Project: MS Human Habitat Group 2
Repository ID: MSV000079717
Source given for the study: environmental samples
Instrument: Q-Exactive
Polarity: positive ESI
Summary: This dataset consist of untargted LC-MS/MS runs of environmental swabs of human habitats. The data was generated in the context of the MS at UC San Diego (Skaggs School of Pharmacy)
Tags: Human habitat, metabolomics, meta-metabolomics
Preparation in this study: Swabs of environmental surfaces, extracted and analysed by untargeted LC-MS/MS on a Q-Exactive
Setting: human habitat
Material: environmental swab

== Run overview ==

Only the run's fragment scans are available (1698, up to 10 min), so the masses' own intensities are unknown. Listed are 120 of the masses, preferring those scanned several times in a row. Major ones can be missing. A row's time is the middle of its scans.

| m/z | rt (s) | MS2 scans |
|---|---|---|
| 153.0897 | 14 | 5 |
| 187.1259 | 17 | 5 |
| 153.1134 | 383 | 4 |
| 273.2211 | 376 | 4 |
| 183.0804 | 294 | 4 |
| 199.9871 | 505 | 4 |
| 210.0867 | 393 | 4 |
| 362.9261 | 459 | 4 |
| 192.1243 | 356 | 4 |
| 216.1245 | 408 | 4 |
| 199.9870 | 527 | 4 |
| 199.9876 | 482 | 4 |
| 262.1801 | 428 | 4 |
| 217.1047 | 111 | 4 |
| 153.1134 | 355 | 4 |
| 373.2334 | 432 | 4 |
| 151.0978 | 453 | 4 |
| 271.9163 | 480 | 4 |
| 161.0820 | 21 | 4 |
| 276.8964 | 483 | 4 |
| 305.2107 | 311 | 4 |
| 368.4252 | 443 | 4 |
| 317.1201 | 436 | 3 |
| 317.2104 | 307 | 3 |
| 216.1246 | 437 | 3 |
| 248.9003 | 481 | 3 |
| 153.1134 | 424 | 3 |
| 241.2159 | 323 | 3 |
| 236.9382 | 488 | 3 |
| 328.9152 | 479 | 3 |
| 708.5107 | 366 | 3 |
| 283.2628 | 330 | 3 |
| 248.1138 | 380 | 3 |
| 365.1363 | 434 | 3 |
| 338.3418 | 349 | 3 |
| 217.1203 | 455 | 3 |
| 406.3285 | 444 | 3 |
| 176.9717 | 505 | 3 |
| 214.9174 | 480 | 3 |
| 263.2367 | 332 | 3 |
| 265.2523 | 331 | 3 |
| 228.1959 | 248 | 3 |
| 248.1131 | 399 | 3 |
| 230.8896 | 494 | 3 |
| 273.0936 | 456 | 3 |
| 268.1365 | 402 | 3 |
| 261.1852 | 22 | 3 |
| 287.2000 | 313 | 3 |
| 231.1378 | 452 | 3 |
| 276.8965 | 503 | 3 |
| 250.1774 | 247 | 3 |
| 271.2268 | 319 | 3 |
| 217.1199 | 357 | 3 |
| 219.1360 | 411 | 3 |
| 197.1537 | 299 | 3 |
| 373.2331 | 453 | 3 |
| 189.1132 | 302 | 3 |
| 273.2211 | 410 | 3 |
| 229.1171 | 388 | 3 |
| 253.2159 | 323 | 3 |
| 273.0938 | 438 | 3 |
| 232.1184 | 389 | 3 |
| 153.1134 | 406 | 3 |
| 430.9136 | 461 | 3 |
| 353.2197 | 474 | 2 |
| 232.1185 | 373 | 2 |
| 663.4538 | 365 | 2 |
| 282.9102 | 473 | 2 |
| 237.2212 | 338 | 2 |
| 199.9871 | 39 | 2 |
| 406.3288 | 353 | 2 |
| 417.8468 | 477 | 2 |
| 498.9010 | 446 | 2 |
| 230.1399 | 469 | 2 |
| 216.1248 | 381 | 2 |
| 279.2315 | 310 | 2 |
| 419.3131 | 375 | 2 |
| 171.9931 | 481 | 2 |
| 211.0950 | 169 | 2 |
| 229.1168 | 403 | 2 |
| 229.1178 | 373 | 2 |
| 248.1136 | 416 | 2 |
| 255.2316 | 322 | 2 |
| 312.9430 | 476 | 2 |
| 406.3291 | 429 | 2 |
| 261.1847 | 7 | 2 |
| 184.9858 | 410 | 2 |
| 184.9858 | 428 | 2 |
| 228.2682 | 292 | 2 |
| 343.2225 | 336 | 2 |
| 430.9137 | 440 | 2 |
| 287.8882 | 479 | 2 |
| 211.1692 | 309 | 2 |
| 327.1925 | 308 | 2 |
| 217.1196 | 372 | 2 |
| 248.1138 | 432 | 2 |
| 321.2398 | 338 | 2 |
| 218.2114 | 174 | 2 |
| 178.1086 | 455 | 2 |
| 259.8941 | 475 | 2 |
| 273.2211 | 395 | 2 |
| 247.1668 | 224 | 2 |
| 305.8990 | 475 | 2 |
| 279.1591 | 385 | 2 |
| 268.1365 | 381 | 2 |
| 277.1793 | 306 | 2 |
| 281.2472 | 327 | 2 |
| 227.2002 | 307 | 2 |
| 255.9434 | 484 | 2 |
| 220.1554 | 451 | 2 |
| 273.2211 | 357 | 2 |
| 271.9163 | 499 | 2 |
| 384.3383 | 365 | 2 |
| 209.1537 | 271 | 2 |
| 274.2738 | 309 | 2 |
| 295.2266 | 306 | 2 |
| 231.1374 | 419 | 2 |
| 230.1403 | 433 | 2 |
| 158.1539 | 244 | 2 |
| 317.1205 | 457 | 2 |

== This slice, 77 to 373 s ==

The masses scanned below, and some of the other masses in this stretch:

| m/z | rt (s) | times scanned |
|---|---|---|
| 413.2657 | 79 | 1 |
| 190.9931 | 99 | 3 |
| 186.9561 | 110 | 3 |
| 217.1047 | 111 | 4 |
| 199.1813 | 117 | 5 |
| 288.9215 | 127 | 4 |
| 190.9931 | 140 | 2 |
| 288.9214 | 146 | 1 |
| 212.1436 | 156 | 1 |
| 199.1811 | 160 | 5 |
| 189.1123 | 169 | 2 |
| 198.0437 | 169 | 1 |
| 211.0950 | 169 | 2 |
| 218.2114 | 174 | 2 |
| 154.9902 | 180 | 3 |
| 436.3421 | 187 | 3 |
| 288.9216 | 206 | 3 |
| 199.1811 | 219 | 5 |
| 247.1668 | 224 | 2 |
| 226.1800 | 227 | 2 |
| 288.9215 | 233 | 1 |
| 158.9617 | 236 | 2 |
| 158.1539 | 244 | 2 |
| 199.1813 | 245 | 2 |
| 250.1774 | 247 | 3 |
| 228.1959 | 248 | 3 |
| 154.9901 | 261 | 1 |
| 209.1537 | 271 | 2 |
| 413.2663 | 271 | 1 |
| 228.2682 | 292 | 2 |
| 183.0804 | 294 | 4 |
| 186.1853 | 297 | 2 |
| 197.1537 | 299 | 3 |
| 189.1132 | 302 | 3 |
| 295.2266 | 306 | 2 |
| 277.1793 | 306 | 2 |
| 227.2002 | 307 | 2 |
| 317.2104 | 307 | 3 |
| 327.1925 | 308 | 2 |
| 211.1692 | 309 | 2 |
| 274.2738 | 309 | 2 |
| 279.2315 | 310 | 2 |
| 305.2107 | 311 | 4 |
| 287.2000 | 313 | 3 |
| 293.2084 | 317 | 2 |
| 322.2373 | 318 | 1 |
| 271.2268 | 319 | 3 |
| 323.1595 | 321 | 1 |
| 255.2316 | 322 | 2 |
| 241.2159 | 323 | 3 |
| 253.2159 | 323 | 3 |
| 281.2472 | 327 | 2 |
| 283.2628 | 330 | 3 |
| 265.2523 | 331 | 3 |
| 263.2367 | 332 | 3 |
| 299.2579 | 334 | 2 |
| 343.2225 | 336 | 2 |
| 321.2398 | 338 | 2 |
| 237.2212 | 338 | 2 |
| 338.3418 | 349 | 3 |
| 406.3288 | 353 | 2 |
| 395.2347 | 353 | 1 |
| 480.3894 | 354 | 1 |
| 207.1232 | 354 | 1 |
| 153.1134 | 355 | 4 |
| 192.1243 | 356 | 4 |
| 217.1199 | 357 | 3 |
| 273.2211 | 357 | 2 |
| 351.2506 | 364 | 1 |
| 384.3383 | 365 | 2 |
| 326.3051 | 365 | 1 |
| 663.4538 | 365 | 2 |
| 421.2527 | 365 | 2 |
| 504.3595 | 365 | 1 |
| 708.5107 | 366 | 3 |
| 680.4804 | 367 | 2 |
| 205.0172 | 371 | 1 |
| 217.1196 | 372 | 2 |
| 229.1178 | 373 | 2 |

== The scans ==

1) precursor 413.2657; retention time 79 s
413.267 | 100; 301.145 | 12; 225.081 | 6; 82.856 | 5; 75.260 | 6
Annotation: Composition C24H38NaO4+; not identified further. A better scan would help confirm this.

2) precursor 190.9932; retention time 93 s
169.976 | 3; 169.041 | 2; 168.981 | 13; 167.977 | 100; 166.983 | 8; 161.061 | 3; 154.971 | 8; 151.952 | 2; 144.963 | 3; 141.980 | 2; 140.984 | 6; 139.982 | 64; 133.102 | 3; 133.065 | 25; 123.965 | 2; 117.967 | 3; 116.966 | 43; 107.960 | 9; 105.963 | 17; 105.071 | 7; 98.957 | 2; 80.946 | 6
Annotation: Likely inorganic or metal-containing ion. Estimated probability 0.80.

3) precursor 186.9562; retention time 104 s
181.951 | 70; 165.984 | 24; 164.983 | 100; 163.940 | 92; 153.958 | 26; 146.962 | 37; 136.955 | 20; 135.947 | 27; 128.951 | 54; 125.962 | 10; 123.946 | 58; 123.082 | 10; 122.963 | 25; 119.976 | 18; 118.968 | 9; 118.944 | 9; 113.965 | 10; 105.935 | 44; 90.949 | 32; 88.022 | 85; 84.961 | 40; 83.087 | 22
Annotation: Likely inorganic or metal-containing ion. Estimated probability 0.80.

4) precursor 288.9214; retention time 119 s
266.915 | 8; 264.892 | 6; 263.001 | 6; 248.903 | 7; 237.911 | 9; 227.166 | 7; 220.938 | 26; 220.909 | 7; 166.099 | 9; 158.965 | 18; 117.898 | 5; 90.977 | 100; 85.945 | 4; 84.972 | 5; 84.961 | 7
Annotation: Likely inorganic or metal-containing ion. Estimated probability 0.80.

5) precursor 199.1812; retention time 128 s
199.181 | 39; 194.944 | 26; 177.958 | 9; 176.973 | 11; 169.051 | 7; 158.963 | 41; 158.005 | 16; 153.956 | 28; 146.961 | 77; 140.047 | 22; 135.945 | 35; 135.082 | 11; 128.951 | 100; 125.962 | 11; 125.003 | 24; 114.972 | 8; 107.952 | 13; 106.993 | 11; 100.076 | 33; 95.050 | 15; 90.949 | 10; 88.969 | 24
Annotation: Ion formula probably C11H23N2O+. This spectrum alone may not be enough to confirm it. Much of the strong signal is not assigned to this ion.

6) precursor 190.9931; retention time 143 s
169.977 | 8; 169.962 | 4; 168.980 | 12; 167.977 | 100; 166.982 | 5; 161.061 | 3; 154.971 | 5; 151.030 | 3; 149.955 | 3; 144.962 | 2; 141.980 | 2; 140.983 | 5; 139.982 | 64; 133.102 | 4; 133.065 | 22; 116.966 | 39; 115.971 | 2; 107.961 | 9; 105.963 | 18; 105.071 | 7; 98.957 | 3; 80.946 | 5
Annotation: Likely inorganic or metal-containing ion. Estimated probability 0.80.

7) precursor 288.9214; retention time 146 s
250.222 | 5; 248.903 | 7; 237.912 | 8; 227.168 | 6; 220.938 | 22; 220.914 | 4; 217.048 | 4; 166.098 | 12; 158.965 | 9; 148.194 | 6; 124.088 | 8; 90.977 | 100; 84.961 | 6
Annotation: Likely inorganic or metal-containing ion. Estimated probability 0.80.

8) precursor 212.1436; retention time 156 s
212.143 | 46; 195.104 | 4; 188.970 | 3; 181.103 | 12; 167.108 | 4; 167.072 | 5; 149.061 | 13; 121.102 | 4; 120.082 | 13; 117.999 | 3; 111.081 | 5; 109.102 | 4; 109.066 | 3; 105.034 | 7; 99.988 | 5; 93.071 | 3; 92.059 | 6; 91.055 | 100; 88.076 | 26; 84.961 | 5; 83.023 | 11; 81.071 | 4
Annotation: Composition C15H18N+; not identified further. A better scan would help confirm this. Estimated probability 0.93.
Assigned peaks:
- 91.055 C7H7+ loss of C8H11N
- 212.143 precursor

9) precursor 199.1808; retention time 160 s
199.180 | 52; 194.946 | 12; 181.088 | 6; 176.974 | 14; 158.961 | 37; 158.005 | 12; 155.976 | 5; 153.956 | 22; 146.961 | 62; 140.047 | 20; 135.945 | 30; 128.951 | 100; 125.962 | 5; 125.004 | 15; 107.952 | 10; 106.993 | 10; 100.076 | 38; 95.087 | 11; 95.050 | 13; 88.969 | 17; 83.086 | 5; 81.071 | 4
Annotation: Ion formula probably C11H23N2O+. This spectrum alone may not be enough to confirm it. Much of the strong signal is not assigned to this ion.

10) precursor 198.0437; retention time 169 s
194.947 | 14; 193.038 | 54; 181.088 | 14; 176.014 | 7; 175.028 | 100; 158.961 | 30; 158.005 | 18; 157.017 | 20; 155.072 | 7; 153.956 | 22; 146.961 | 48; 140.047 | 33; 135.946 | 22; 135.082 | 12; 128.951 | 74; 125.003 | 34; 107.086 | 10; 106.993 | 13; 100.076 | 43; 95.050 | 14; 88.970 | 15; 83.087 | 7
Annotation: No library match. No formula scored well. Fragments with one fitting formula: 100.076 C5H10NO+.

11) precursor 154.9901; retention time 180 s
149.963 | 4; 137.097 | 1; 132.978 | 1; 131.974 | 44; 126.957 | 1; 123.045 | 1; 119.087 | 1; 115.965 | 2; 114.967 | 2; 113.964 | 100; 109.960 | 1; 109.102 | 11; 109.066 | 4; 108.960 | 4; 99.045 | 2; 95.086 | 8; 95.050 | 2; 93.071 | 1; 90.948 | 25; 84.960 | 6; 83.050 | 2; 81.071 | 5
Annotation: Reads as iron adduct ion (FeC4H7N2O+). Estimated probability 0.92.

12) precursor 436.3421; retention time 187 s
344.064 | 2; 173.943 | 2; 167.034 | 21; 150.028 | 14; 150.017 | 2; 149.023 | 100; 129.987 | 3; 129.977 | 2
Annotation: Ion C26H46NO4+, likely [M+NH4]+ of C26H42O4; structure open. Estimated probability 0.84. Likely class: Benzene and substituted derivatives.
Possible structures for C26H42O4 [M+NH4]+ (probability):
- 10% Dinonyl phthalate, CCCCCCCCCOC(=O)c1ccccc1C(=O)OCCCCCCCCC
- 3% dinonan-2-yl benzene-1,3-dicarboxylate, CCCCCCCC(C)OC(=O)c1cccc(C(=O)OC(C)CCCCCCC)c1
- 3% Di(2,6-dimethyl-4-heptyl) phthalate, CC(C)CC(CC(C)C)OC(=O)c1ccccc1C(=O)OC(CC(C)C)CC(C)C
- 84% other
Assigned peaks:
- 149.023 C8H5O3+
- 167.034 C8H7O4+

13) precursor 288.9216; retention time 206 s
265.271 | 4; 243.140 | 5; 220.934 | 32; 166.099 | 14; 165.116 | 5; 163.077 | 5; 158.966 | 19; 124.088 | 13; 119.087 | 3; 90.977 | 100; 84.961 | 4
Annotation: Likely inorganic or metal-containing ion. Estimated probability 0.80.

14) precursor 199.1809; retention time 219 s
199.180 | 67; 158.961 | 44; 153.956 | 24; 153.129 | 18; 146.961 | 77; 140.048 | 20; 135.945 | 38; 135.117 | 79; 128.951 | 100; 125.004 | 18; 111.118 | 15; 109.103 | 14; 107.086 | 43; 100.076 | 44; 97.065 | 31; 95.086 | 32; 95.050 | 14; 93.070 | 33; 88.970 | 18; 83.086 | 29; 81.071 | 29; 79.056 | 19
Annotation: Ion formula probably C11H23N2O+. This spectrum alone may not be enough to confirm it.

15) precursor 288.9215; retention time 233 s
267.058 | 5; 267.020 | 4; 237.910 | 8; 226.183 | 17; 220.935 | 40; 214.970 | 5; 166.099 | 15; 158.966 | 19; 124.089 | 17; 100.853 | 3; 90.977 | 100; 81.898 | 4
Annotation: Likely inorganic or metal-containing ion. Estimated probability 0.80.

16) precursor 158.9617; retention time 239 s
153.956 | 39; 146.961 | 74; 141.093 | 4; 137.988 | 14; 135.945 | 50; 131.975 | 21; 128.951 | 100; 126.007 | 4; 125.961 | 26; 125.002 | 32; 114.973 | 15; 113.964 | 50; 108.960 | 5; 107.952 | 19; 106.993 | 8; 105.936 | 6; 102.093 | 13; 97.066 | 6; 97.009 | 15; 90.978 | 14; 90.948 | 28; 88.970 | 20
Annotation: Likely salt cluster ion. Estimated probability 0.80.

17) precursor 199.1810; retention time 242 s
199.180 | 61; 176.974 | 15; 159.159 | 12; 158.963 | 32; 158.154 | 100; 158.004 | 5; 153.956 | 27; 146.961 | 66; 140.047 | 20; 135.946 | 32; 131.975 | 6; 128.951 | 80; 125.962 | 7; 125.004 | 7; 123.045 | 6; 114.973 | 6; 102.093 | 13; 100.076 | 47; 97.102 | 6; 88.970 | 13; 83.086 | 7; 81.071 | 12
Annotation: Ion formula probably C11H23N2O+. This spectrum alone may not be enough to confirm it. Much of the strong signal is not assigned to this ion.

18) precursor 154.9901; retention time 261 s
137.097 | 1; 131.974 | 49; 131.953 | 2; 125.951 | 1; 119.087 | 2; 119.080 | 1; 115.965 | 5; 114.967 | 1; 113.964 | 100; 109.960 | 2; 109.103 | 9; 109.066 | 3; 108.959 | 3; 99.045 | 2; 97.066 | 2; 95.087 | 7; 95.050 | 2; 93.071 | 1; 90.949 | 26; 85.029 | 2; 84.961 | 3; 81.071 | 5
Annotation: Reads as iron adduct ion (FeC4H7N2O+). Estimated probability 0.92.

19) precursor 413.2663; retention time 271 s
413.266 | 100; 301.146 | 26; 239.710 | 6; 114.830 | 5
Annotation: Composition C24H38NaO4+; not identified further. A better scan would help confirm this.

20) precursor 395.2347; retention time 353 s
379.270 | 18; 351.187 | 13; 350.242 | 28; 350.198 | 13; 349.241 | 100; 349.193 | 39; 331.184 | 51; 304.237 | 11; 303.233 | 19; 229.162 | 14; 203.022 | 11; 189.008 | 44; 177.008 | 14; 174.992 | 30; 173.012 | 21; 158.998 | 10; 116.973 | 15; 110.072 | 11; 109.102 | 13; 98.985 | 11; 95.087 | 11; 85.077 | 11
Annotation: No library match. No formula scored well. Mass differences fit C2H6O to 349.193. Fragments with one fitting formula: 95.087 C7H11+.

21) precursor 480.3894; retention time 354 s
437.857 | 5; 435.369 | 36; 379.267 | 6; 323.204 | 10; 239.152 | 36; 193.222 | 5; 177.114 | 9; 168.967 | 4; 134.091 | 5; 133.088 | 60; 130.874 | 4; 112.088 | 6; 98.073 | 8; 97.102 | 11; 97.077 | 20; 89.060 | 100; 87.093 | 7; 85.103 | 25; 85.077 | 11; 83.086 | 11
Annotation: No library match. No formula scored well. Mass differences fit CH3NO to 435.369. Fragments with one fitting formula: 89.060 C4H9O2+, 85.077 C4H9N2+, 83.086 C6H11+. Possible markers: 89.060 (polyethylene glycol unit).

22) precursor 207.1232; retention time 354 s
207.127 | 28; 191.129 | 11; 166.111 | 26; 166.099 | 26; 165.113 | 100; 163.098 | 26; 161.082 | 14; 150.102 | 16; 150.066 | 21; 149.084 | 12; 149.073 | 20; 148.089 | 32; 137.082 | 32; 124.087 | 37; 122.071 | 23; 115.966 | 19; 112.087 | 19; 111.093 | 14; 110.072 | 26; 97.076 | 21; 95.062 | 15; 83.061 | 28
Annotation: Ion formula probably C10H15N4O+. This spectrum alone may not be enough to confirm it. Estimated probability 0.64.
Assigned peaks:
- 83.061 C4H7N2+ loss of C6H8N2O
- 97.076 C5H9N2+ loss of C5H6N2O
- 110.072 C5H8N3+ loss of C5H7NO
- 112.087 C5H10N3+ loss of C5H5NO
- 122.071 C6H8N3+ loss of C4H7NO
- 124.087 C6H10N3+ loss of C4H5NO
- 137.082 C6H9N4+ loss of C4H6O
- 149.084 C9H11NO+•
- 150.066 C7H8N3O+ loss of C3H7N
- 150.102 C8H12N3+ loss of C2H3NO
- 161.082 C8H9N4+ loss of C2H6O
- 163.098 C8H11N4+ loss of C2H4O
- 165.113 C8H13N4+ loss of C2H2O
- 166.099 C8H12N3O+ loss of C2H3N
- 166.111 C9H14N2O+•
- 207.127 precursor

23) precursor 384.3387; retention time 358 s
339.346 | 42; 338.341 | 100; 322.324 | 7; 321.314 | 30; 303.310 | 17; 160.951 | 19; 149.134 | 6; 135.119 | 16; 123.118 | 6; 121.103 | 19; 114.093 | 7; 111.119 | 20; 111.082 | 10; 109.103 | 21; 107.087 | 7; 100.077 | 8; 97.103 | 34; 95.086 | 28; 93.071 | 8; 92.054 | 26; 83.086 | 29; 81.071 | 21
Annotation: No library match. No formula scored well. Fragments with one fitting formula: 149.134 C11H17+, 95.086 C7H11+, 93.071 C7H9+, 83.086 C6H11+.

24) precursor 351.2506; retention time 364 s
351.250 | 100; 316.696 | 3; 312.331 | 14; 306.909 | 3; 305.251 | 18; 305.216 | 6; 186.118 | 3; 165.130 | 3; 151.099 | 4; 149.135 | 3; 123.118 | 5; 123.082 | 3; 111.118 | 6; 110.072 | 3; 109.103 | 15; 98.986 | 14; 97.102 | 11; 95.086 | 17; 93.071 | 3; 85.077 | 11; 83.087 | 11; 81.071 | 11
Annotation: Composition C19H36NaO4+; not identified further. Another ion of the same compound would help confirm this.

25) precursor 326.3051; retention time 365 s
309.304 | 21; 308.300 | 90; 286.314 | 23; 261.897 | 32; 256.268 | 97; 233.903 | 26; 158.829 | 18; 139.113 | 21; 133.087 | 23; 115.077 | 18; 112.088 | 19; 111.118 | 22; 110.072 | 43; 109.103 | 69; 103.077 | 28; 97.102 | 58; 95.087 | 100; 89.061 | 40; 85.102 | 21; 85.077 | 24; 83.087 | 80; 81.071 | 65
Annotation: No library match. No formula scored well. Fragments with one fitting formula: 97.102 C7H13+, 85.102 C6H13+.

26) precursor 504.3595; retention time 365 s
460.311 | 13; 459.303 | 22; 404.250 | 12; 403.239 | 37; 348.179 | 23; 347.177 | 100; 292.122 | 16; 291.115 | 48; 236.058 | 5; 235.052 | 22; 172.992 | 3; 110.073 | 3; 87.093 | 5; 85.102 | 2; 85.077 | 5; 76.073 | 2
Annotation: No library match. Candidate ion formulas, none certain: C32H46N3O2+ 0.11. Mass differences fit C2H7N to 459.303.

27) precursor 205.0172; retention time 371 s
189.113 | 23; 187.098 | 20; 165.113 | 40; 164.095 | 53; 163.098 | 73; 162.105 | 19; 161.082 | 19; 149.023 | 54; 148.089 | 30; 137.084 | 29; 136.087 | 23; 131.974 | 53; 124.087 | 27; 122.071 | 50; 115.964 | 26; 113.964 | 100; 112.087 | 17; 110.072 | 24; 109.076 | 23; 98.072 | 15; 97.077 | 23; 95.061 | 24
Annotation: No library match. No formula scored well.

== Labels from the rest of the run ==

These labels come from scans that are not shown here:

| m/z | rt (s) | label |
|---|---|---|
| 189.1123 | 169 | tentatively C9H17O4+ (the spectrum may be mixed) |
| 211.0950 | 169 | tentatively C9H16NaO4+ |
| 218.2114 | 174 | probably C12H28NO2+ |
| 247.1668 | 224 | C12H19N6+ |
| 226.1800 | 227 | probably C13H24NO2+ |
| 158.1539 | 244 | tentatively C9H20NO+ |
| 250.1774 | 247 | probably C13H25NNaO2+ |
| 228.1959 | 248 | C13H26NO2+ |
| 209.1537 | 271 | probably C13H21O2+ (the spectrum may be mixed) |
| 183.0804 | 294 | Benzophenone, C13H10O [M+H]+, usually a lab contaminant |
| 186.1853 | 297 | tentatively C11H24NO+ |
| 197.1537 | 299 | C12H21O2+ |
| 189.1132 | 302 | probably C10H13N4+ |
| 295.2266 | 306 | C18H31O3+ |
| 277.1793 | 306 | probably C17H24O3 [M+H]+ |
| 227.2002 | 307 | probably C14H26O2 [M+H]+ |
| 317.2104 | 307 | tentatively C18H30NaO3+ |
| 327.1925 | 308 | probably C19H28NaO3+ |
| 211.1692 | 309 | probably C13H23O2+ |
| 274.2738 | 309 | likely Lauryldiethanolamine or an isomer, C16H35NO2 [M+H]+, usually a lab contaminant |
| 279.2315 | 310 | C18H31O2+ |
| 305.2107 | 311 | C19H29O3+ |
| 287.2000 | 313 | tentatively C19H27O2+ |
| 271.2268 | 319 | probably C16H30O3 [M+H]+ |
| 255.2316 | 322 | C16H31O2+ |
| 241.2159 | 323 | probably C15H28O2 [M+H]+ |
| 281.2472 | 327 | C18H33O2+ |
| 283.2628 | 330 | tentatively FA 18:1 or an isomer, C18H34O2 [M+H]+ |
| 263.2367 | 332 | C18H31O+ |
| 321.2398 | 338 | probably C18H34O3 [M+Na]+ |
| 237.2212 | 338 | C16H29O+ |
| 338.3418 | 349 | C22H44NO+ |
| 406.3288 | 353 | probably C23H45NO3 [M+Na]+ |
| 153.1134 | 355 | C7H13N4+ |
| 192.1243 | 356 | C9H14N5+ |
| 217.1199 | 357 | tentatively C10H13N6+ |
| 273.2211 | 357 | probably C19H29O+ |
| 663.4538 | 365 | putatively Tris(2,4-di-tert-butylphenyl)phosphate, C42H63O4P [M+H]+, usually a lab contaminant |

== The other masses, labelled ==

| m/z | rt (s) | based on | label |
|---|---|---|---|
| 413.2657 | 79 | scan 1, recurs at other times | probably C24H38NaO4+ (perhaps background, or a peak's tail) |
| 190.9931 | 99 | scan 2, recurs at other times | probably an inorganic or metal-containing ion (perhaps background, or a peak's tail) |
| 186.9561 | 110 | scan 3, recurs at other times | probably an inorganic or metal-containing ion (perhaps background, or a peak's tail) |
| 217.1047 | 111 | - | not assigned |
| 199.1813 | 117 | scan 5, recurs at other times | tentatively C11H23N2O+ (the spectrum may be mixed) (perhaps background, or a peak's tail) |
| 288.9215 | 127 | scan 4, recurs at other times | probably an inorganic or metal-containing ion (perhaps background, or a peak's tail) |
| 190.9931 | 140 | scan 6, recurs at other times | probably an inorganic or metal-containing ion (perhaps background, or a peak's tail) |
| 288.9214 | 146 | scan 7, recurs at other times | probably an inorganic or metal-containing ion (perhaps background, or a peak's tail) |
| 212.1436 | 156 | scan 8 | probably C15H18N+ |
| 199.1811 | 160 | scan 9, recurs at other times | tentatively C11H23N2O+ (the spectrum may be mixed) (perhaps background, or a peak's tail) |
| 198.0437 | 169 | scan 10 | not assigned |
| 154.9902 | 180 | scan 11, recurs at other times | probably an iron adduct ion (perhaps background, or a peak's tail) |
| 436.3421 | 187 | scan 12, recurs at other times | probably C26H42O4 [M+NH4]+ (perhaps background, or a peak's tail) |
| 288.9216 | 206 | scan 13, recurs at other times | probably an inorganic or metal-containing ion (perhaps background, or a peak's tail) |
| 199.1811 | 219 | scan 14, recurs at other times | tentatively C11H23N2O+ (perhaps background, or a peak's tail) |
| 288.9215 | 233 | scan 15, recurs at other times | probably an inorganic or metal-containing ion (perhaps background, or a peak's tail) |
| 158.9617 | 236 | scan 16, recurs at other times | probably a salt cluster ion (perhaps background, or a peak's tail) |
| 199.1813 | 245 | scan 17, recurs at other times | tentatively C11H23N2O+ (the spectrum may be mixed) (perhaps background, or a peak's tail) |
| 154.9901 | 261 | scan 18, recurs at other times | probably an iron adduct ion (perhaps background, or a peak's tail) |
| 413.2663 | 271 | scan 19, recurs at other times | probably C24H38NaO4+ (perhaps background, or a peak's tail) |
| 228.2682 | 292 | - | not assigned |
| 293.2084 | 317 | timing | probably [M+Na]+ of the molecule that gives 271.2268 (C16H30O3) |
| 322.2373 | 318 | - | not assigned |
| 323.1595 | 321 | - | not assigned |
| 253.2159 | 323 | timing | probably [M+H-H2O]+ of the molecule that gives 271.2268 (C16H30O3) |
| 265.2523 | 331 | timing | probably [M+H-H2O]+ of the molecule that gives 283.2628 (tentatively FA 18:1 or an isomer) |
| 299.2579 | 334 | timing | probably [M+H]+ of the molecule that gives 321.2398 (C18H34O3) |
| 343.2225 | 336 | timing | probably [M+2Na-H]+ of the molecule that gives 321.2398 (C18H34O3) |
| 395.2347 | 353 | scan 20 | not assigned |
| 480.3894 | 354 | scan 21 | not assigned |
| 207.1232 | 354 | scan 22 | tentatively C10H15N4O+ |
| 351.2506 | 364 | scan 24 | probably C19H36NaO4+ |
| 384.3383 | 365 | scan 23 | not assigned |
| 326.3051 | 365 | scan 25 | not assigned |
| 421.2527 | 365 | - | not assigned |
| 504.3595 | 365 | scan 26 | not assigned |
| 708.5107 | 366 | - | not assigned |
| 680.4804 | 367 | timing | probably [M+NH4]+ of the molecule that gives 663.4538 (putatively Tris(2,4-di-tert-butylphenyl)phosphate), usually a lab contaminant |
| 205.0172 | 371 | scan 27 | not assigned |
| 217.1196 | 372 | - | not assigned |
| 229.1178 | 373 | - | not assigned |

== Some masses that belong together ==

- At 319 s, 3 masses probably come from one molecule, C16H30O3: 271.2268 [M+H]+, 293.2084 [M+Na]+ and 253.2159 [M+H-H2O]+.
- At 330 s, 2 masses probably come from one molecule, tentatively FA 18:1 or an isomer (C18H34O2): 283.2628 [M+H]+ and 265.2523 [M+H-H2O]+.
- At 338 s, 3 masses probably come from one molecule, C18H34O3: 321.2398 [M+Na]+, 299.2579 [M+H]+ and 343.2225 [M+2Na-H]+.
- At 365 s, 2 masses probably come from one molecule, putatively Tris(2,4-di-tert-butylphenyl)phosphate (C42H63O4P), usually a lab contaminant: 663.4538 [M+H]+ and 680.4804 [M+NH4]+.